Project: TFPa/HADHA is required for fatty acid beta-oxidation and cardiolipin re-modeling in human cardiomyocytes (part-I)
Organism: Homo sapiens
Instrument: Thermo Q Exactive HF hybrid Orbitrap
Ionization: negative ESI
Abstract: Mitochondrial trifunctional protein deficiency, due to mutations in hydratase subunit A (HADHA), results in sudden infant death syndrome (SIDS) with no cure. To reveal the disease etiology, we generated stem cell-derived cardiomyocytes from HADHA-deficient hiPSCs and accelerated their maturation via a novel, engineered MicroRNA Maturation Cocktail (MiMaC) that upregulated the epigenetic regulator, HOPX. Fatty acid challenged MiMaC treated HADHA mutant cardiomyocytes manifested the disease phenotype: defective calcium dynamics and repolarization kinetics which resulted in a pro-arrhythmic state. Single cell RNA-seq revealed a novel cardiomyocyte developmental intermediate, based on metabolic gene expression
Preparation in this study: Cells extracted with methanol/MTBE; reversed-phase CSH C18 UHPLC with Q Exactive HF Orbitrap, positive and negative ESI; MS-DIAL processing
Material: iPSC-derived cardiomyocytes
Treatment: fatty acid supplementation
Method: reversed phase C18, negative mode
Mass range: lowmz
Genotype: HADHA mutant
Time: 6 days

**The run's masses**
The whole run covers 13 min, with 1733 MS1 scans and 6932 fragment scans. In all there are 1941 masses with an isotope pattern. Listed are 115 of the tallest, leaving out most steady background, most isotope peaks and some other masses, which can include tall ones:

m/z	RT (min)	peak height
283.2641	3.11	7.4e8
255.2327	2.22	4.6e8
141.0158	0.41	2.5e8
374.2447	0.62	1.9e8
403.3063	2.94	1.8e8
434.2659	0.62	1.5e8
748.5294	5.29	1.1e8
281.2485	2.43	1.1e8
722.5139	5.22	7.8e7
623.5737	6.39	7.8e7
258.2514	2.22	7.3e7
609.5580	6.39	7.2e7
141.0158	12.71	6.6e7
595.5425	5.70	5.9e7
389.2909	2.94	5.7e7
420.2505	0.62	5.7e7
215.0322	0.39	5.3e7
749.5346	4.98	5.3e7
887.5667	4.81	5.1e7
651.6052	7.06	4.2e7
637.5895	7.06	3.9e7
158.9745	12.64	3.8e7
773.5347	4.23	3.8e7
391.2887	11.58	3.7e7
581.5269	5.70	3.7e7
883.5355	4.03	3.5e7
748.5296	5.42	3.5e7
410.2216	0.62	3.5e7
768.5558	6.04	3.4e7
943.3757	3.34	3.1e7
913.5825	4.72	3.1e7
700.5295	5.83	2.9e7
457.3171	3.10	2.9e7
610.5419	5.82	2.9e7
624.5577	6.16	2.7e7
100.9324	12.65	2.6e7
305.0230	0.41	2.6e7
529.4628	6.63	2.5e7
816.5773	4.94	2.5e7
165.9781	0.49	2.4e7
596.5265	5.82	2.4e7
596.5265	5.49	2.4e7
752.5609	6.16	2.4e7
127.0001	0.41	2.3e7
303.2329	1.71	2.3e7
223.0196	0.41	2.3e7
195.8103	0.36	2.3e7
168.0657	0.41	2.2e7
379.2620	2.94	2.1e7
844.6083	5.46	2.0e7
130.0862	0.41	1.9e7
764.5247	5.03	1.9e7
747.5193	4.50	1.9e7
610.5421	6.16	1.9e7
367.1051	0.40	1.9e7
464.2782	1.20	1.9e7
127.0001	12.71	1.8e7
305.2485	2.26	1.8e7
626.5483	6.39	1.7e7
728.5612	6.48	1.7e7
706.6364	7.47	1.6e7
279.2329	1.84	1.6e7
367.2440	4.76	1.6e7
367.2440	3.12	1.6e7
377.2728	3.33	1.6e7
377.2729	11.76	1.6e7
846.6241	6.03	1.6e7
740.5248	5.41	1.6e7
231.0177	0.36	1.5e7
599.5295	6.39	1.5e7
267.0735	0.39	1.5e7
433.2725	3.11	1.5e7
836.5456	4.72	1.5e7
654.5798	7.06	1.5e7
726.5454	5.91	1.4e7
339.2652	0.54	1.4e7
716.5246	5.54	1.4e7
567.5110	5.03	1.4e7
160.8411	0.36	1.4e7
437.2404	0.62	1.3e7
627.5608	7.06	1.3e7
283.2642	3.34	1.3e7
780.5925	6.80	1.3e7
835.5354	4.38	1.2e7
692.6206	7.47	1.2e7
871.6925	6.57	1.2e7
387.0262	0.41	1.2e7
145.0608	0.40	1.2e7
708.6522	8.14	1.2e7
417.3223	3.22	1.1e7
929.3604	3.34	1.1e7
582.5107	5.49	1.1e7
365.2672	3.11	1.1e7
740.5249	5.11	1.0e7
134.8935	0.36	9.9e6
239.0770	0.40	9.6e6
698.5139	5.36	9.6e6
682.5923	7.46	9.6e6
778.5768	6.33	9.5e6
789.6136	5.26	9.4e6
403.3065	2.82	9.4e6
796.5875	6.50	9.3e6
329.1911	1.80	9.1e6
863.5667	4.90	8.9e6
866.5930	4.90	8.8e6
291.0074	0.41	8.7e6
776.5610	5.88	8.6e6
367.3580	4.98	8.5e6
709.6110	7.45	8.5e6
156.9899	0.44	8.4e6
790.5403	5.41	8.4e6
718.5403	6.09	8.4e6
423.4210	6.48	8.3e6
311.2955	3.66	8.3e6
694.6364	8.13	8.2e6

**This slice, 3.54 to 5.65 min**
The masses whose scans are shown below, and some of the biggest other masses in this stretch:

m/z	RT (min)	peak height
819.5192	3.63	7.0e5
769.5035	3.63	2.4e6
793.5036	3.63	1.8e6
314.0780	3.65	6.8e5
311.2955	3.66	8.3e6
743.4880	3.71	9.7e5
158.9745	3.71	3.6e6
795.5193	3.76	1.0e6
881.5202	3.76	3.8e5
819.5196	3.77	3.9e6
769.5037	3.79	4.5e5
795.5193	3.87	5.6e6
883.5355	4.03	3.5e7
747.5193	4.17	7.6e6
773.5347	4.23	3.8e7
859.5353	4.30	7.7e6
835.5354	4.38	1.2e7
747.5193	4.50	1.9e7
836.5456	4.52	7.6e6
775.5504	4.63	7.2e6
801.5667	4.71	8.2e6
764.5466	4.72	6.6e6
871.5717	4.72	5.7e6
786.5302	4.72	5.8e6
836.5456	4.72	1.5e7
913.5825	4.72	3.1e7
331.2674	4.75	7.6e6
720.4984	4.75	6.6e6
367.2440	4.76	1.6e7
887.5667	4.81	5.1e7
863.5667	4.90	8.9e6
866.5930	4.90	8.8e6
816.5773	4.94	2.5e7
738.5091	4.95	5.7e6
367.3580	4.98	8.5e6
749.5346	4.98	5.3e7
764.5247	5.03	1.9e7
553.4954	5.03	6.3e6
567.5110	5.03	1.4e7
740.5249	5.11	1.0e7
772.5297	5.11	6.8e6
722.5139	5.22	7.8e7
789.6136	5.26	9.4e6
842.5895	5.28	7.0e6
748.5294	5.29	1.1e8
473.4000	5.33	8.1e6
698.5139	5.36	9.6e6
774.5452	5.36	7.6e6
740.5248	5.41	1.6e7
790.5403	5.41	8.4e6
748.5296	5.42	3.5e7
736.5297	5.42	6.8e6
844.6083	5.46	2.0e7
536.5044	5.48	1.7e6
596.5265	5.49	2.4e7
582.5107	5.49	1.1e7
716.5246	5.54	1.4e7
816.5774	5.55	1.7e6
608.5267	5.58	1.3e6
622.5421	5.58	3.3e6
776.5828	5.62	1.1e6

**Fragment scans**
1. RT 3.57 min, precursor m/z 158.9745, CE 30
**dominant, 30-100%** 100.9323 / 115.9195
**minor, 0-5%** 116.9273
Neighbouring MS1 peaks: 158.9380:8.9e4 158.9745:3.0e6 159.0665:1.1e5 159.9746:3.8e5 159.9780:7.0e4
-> Reads as inorganic or metal-containing ion. Confidence 0.80.

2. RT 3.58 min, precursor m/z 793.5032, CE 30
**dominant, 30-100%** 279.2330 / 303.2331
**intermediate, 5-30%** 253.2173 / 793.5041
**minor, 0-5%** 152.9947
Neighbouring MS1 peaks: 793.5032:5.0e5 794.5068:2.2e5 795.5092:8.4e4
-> PG 18:2_20:4, C44H75O10P, [M-H]-; phosphatidylglycerol (or its isomer BMP) by its class-specific fragments.
Peak assignments: 253.2173 C16H29O2-; 279.2330 C18H31O2-; 303.2331 C20H31O2-; 793.5041 C44H74O10P- precursor

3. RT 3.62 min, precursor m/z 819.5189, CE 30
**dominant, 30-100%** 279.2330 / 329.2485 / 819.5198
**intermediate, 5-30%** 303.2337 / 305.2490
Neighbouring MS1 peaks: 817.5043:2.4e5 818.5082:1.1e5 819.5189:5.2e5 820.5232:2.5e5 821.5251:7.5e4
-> Level 3: PG 18:2_22:5 | C46H77O10P | [M-H]-.
Peak assignments: 279.2330 C18H31O2-; 303.2337 C20H31O2-; 305.2490 C20H33O2-; 329.2485 C22H33O2-; 819.5198 C46H76O10P- precursor

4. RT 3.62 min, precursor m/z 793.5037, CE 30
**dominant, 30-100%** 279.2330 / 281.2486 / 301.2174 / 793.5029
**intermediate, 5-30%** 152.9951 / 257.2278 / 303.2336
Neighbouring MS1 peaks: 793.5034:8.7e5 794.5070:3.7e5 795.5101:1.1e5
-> Fragments are those of a phosphatidylglycerol (or its isomer BMP). Mass fits PG 38:6, C44H75O10P, as [M-H]-.
Peak assignments: 152.9951 C3H6O5P-; 257.2278 C19H29-; 279.2330 C18H31O2-; 281.2486 C18H33O2-; 301.2174 C20H29O2-; 303.2336 C20H31O2-; 793.5029 C44H74O10P- precursor

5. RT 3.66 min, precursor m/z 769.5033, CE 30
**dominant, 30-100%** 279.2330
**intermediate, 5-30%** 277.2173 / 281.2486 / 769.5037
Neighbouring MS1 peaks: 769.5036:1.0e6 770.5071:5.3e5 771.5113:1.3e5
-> Lipid: PG 18:2_18:2 (C42H75O10P, [M-H]-). Chain lengths come from the fragments; sn-positions and double-bond positions are open.
Peak assignments: 277.2173 C18H29O2-; 279.2330 C18H31O2-; 281.2486 C18H33O2-; 769.5037 C42H74O10P- precursor

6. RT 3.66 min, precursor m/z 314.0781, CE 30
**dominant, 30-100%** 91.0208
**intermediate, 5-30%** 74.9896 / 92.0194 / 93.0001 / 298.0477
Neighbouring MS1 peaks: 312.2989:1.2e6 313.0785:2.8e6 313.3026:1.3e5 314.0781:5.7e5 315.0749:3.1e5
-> Formula C16H14FN3OS ([M-H]-), rings plus double bonds: 11. No structure assigned.

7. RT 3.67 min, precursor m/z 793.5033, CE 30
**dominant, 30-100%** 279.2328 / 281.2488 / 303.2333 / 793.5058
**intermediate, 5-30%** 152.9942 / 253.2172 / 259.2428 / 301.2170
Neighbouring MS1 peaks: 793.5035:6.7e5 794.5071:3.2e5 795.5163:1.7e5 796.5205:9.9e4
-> C44H74O10P-; most likely C44H75O10P as [M-H]-. No structure assigned. Confidence 0.98. Class: Glycerophospholipids.
Peak assignments: 253.2172 C16H29O2-; 259.2428 C19H31-; 279.2328 C18H31O2-; 281.2488 C18H33O2-; 301.2170 C20H29O2-; 303.2333 C20H31O2-; 793.5058 C44H74O10P- precursor

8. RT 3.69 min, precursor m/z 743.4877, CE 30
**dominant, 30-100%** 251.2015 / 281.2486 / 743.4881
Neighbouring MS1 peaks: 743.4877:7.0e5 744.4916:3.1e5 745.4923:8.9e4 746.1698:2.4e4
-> Tentative composition C40H72O10P-.
Peak assignments: 251.2015 C16H27O2-; 281.2486 C18H33O2-; 743.4881 C40H72O10P- precursor

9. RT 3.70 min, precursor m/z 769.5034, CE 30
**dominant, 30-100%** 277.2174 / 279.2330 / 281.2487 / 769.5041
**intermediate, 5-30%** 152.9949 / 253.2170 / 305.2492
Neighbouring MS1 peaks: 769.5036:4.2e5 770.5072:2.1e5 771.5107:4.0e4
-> Fragments are those of a phosphatidylglycerol (or its isomer BMP). Mass fits PG 18:2_18:2, C42H75O10P, as [M-H]-.
Peak assignments: 152.9949 C3H6O5P-; 253.2170 C16H29O2-; 277.2174 C18H29O2-; 279.2330 C18H31O2-; 281.2487 C18H33O2-; 305.2492 C20H33O2-; 769.5041 C42H74O10P- precursor

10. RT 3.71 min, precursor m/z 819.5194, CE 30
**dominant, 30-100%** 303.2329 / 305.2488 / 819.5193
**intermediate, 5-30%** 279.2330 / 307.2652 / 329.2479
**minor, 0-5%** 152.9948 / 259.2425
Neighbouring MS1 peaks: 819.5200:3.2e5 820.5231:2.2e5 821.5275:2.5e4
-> phosphatidylglycerol (or its isomer BMP); PG 20:3_20:4; C46H77O10P; [M-H]-.
Peak assignments: 152.9948 C3H6O5P-; 259.2425 C19H31-; 279.2330 C18H31O2-; 303.2329 C20H31O2-; 305.2488 C20H33O2-; 329.2479 C22H33O2-; 819.5193 C46H76O10P- precursor

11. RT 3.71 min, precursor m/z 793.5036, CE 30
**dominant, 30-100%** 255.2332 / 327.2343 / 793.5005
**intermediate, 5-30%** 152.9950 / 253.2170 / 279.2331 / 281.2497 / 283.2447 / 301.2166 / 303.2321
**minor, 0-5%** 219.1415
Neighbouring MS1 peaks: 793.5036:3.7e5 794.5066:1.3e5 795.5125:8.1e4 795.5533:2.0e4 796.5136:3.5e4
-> Fragments are those of a phosphatidylglycerol (or its isomer BMP). Mass fits PG 38:6, C44H75O10P, as [M-H]-.
Peak assignments: 152.9950 C3H6O5P-; 253.2170 C16H29O2-; 255.2332 C16H31O2-; 279.2331 C18H31O2-; 301.2166 C20H29O2-; 303.2321 C20H31O2-; 793.5005 C44H74O10P- precursor

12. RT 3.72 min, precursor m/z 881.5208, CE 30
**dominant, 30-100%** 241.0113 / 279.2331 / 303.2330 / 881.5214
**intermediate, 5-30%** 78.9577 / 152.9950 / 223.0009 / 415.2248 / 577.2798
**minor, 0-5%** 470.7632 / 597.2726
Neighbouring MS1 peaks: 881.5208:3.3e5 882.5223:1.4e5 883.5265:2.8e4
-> Level 3: PI 18:2_20:4 | C47H79O13P | [M-H]-. Double-bond positions are not determined.
Peak assignments: 152.9950 C3H6O5P-; 223.0009 C6H8O7P-; 241.0113 C6H10O8P-; 279.2331 C18H31O2-; 303.2330 C20H31O2-; 415.2248 C21H36O6P-; 577.2798 C27H46O11P-; 881.5214 C47H78O13P- precursor

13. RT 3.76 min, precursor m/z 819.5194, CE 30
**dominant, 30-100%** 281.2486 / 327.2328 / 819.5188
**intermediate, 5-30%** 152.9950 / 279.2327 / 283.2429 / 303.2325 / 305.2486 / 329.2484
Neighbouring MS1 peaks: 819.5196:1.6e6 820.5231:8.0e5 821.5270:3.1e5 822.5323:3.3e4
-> Fragments are those of a phosphatidylglycerol (or its isomer BMP). Mass fits PG 18:1_22:6, C46H77O10P, as [M-H]-.
Peak assignments: 152.9950 C3H6O5P-; 279.2327 C18H31O2-; 281.2486 C18H33O2-; 283.2429 C21H31-; 303.2325 C20H31O2-; 305.2486 C20H33O2-; 327.2328 C22H31O2-; 329.2484 C22H33O2-; 819.5188 C46H76O10P- precursor

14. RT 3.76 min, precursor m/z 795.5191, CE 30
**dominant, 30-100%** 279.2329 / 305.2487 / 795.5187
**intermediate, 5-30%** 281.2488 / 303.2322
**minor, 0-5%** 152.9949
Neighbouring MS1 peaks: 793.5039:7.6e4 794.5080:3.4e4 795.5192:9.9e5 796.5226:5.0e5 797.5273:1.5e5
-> phosphatidylglycerol (or its isomer BMP); PG 18:2_20:3; C44H77O10P; [M-H]-. Double-bond positions are not determined.
Peak assignments: 152.9949 C3H6O5P-; 279.2329 C18H31O2-; 281.2488 C18H33O2-; 303.2322 C20H31O2-; 305.2487 C20H33O2-; 795.5187 C44H76O10P- precursor

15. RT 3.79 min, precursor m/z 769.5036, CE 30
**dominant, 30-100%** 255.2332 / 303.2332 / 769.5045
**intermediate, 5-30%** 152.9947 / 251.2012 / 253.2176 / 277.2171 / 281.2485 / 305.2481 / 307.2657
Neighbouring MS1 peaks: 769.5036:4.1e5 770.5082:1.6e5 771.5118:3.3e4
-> Fragments are those of a phosphatidylglycerol (or its isomer BMP). Mass fits PG 36:4, C42H75O10P, as [M-H]-. Sum composition; the individual chains are not resolved.
Peak assignments: 251.2012 C16H27O2-; 253.2176 C16H29O2-; 255.2332 C16H31O2-; 277.2171 C18H29O2-; 281.2485 C18H33O2-; 303.2332 C20H31O2-; 305.2481 C20H33O2-; 769.5045 C42H74O10P- precursor

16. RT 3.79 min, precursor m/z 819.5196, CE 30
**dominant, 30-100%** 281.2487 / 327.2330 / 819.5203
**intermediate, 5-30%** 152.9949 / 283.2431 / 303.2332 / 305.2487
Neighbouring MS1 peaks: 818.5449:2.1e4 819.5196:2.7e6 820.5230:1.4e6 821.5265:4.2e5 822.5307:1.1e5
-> [M-H]- of PG 40:7, C46H77O10P (rule-based lipid annotation).
Peak assignments: 152.9949 C3H6O5P-; 281.2487 C18H33O2-; 283.2431 C21H31-; 303.2332 C20H31O2-; 305.2487 C20H33O2-; 327.2330 C22H31O2-; 819.5203 C46H76O10P- precursor

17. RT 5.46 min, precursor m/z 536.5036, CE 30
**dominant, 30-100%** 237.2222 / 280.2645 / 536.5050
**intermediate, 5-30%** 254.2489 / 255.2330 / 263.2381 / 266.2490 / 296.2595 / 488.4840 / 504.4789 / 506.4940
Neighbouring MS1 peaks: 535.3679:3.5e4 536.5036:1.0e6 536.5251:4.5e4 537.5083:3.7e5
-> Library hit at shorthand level: Cer 34:1;O2 | C34H67NO3 | [M-H]-. Belongs to ceramide.
Peak assignments: 237.2222 C16H29O-; 254.2489 C16H32NO-; 255.2330 C16H31O2-; 263.2381 C18H31O-; 280.2645 C18H34NO-; 296.2595 C18H34NO2-; 488.4840 C33H62NO-; 504.4789 C33H62NO2-; 506.4940 C33H64NO2-; 536.5050 C34H66NO3- precursor

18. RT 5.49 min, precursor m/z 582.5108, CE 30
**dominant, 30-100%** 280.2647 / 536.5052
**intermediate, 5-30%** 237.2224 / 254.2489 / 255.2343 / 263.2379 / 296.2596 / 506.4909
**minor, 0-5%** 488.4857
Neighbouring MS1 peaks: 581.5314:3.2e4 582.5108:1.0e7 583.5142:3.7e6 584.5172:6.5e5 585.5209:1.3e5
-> Appears at about the same time as scan 17, and the two masses fit one molecule, C34H67NO3, as [M-H]- there and [M+HCOO]- here. That would make the ion C35H68NO5-.
Peak assignments: 237.2224 C16H29O-; 254.2489 C16H32NO-; 263.2379 C18H31O-; 280.2647 C18H34NO-; 296.2596 C18H34NO2-; 536.5052 C34H66NO3-

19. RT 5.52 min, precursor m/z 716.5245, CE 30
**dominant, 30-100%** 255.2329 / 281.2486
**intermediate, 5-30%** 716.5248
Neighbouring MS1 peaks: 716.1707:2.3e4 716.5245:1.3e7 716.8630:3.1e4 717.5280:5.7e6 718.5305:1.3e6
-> Level 3: PE 16:0_18:1 | C39H76NO8P | [M-H]-.
Peak assignments: 255.2329 C16H31O2-; 281.2486 C18H33O2-; 716.5248 C39H75NO8P- precursor

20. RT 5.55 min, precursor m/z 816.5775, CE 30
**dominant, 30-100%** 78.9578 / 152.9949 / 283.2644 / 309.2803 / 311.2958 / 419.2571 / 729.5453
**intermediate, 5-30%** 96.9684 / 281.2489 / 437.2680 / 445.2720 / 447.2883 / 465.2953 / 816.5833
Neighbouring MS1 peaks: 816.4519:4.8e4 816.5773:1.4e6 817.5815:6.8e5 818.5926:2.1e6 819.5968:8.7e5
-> Lipid: PS 38:1 (C44H84NO10P, [M-H]-).
Peak assignments: 152.9949 C3H6O5P-; 281.2489 C18H33O2-; 283.2644 C18H35O2-; 309.2803 C20H37O2-; 311.2958 C20H39O2-; 419.2571 C21H40O6P-; 437.2680 C21H42O7P-; 445.2720 C23H42O6P-; 447.2883 C23H44O6P-; 729.5453 C41H78O8P-; 816.5833 C44H83NO10P- precursor

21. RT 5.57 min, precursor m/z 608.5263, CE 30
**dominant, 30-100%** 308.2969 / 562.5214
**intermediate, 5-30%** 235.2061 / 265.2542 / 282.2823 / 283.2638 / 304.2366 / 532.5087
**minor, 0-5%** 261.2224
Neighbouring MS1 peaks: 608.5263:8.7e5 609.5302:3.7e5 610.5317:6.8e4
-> The ion is C37H70NO5-. Confidence 1.00. Class: Fatty Acyls.
Peak assignments: 235.2061 C16H27O-; 261.2224 C18H29O-; 265.2542 C18H33O-; 283.2638 C18H35O2-; 532.5087 C35H66NO2-; 562.5214 C36H68NO3-

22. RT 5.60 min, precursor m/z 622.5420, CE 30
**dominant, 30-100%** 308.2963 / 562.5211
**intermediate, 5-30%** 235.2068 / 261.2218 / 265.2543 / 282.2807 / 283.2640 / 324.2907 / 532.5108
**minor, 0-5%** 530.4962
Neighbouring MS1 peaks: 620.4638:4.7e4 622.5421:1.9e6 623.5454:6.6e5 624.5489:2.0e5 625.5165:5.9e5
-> Tentatively the lipid Cer 36:2;O2 (C36H69NO3, [M+CH3COO]-). Confidence 0.65.
Peak assignments: 235.2068 C16H27O-; 261.2218 C18H29O-; 265.2543 C18H33O-; 282.2807 C18H36NO-; 283.2640 C18H35O2-; 308.2963 C20H38NO-; 324.2907 C20H38NO2-; 532.5108 C35H66NO2-; 562.5211 C36H68NO3-

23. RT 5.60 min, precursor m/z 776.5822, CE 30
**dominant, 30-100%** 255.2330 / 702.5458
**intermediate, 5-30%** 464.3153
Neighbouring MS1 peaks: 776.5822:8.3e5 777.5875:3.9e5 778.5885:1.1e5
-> C42H83NO9P-; most likely C40H80NO7P as [M+CH3COO]-. No structure assigned. Confidence 0.96. Class: Glycerophospholipids.
Peak assignments: 255.2330 C16H31O2-; 464.3153 C23H47NO6P-; 702.5458 C39H77NO7P-

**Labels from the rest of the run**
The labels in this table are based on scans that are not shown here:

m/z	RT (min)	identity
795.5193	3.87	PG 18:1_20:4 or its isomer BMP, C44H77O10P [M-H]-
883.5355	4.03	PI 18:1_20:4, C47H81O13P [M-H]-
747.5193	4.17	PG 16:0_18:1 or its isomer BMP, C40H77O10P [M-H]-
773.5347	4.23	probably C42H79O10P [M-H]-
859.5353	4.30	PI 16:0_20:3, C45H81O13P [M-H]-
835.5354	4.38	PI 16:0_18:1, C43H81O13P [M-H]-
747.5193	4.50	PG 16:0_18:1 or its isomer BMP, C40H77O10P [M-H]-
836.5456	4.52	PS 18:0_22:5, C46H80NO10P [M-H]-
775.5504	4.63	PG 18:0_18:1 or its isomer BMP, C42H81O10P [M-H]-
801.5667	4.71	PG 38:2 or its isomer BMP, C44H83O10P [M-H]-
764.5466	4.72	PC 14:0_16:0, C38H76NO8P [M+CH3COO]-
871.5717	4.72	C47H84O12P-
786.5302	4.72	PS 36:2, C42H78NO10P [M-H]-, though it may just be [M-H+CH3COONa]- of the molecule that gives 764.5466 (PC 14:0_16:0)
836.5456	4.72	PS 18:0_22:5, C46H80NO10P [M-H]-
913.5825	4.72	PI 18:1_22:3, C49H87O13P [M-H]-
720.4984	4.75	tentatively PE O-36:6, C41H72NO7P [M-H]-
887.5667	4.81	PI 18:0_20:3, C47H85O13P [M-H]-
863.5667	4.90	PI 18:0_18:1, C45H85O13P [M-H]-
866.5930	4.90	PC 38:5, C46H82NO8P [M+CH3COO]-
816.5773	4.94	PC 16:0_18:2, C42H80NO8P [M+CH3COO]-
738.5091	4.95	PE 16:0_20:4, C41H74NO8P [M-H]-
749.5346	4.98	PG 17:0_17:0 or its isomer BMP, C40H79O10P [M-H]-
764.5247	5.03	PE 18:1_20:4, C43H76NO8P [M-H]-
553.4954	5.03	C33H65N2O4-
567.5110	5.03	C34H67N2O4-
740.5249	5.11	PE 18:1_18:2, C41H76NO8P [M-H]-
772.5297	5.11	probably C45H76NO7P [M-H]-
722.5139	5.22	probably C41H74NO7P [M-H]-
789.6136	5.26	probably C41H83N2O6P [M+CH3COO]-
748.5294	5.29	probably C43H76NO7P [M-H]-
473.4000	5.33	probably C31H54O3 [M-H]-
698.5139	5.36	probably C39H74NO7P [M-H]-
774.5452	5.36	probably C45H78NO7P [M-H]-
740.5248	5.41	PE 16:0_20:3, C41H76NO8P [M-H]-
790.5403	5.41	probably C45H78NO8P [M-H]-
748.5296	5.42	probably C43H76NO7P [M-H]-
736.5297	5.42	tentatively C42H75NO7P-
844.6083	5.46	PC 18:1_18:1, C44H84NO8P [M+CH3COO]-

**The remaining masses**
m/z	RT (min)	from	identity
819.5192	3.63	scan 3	PG 18:2_22:5 or its isomer BMP, C46H77O10P [M-H]-
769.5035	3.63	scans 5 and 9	PG 18:2_18:2 or its isomer BMP, C42H75O10P [M-H]-
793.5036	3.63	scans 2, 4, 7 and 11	PG 18:2_20:4 or its isomer BMP, C44H75O10P [M-H]-
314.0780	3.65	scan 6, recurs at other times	probably C16H14FN3OS [M-H]- (perhaps background, or a peak's tail)
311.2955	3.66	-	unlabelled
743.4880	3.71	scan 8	tentatively C40H72O10P-
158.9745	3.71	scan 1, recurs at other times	probably an inorganic or metal-containing ion (perhaps background, or a peak's tail)
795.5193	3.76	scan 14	PG 18:2_20:3 or its isomer BMP, C44H77O10P [M-H]-
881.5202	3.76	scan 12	PI 18:2_20:4, C47H79O13P [M-H]-
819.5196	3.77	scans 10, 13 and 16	PG 20:3_20:4 or its isomer BMP, C46H77O10P [M-H]-
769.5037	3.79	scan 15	PG 36:4 or its isomer BMP, C42H75O10P [M-H]-
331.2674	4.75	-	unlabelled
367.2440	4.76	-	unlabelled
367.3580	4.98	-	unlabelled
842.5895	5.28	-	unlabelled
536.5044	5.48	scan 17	putatively Cer 34:1;O2, C34H67NO3 [M-H]-
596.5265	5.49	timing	probably [M+CH3COO]- of the molecule that gives 536.5044 (putatively Cer 34:1;O2)
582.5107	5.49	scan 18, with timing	probably [M+HCOO]- of the molecule that gives 536.5044 (putatively Cer 34:1;O2)
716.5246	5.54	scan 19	PE 16:0_18:1, C39H76NO8P [M-H]-
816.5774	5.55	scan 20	PS 38:1, C44H84NO10P [M-H]-
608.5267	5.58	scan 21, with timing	probably [M+HCOO]- of the molecule that gives 622.5421 (tentatively Cer 36:2;O2)
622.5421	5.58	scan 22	tentatively Cer 36:2;O2, C36H69NO3 [M+CH3COO]-
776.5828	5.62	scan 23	probably C40H80NO7P [M+CH3COO]-

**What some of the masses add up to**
- At 5.48 min, 3 masses probably come from one molecule, putatively Cer 34:1;O2 (C34H67NO3): 536.5044 [M-H]-, 582.5107 [M+HCOO]- and 596.5265 [M+CH3COO]-.
- At 5.58 min, 2 masses probably come from one molecule, tentatively Cer 36:2;O2 (C36H69NO3): 622.5421 [M+CH3COO]- and 608.5267 [M+HCOO]-.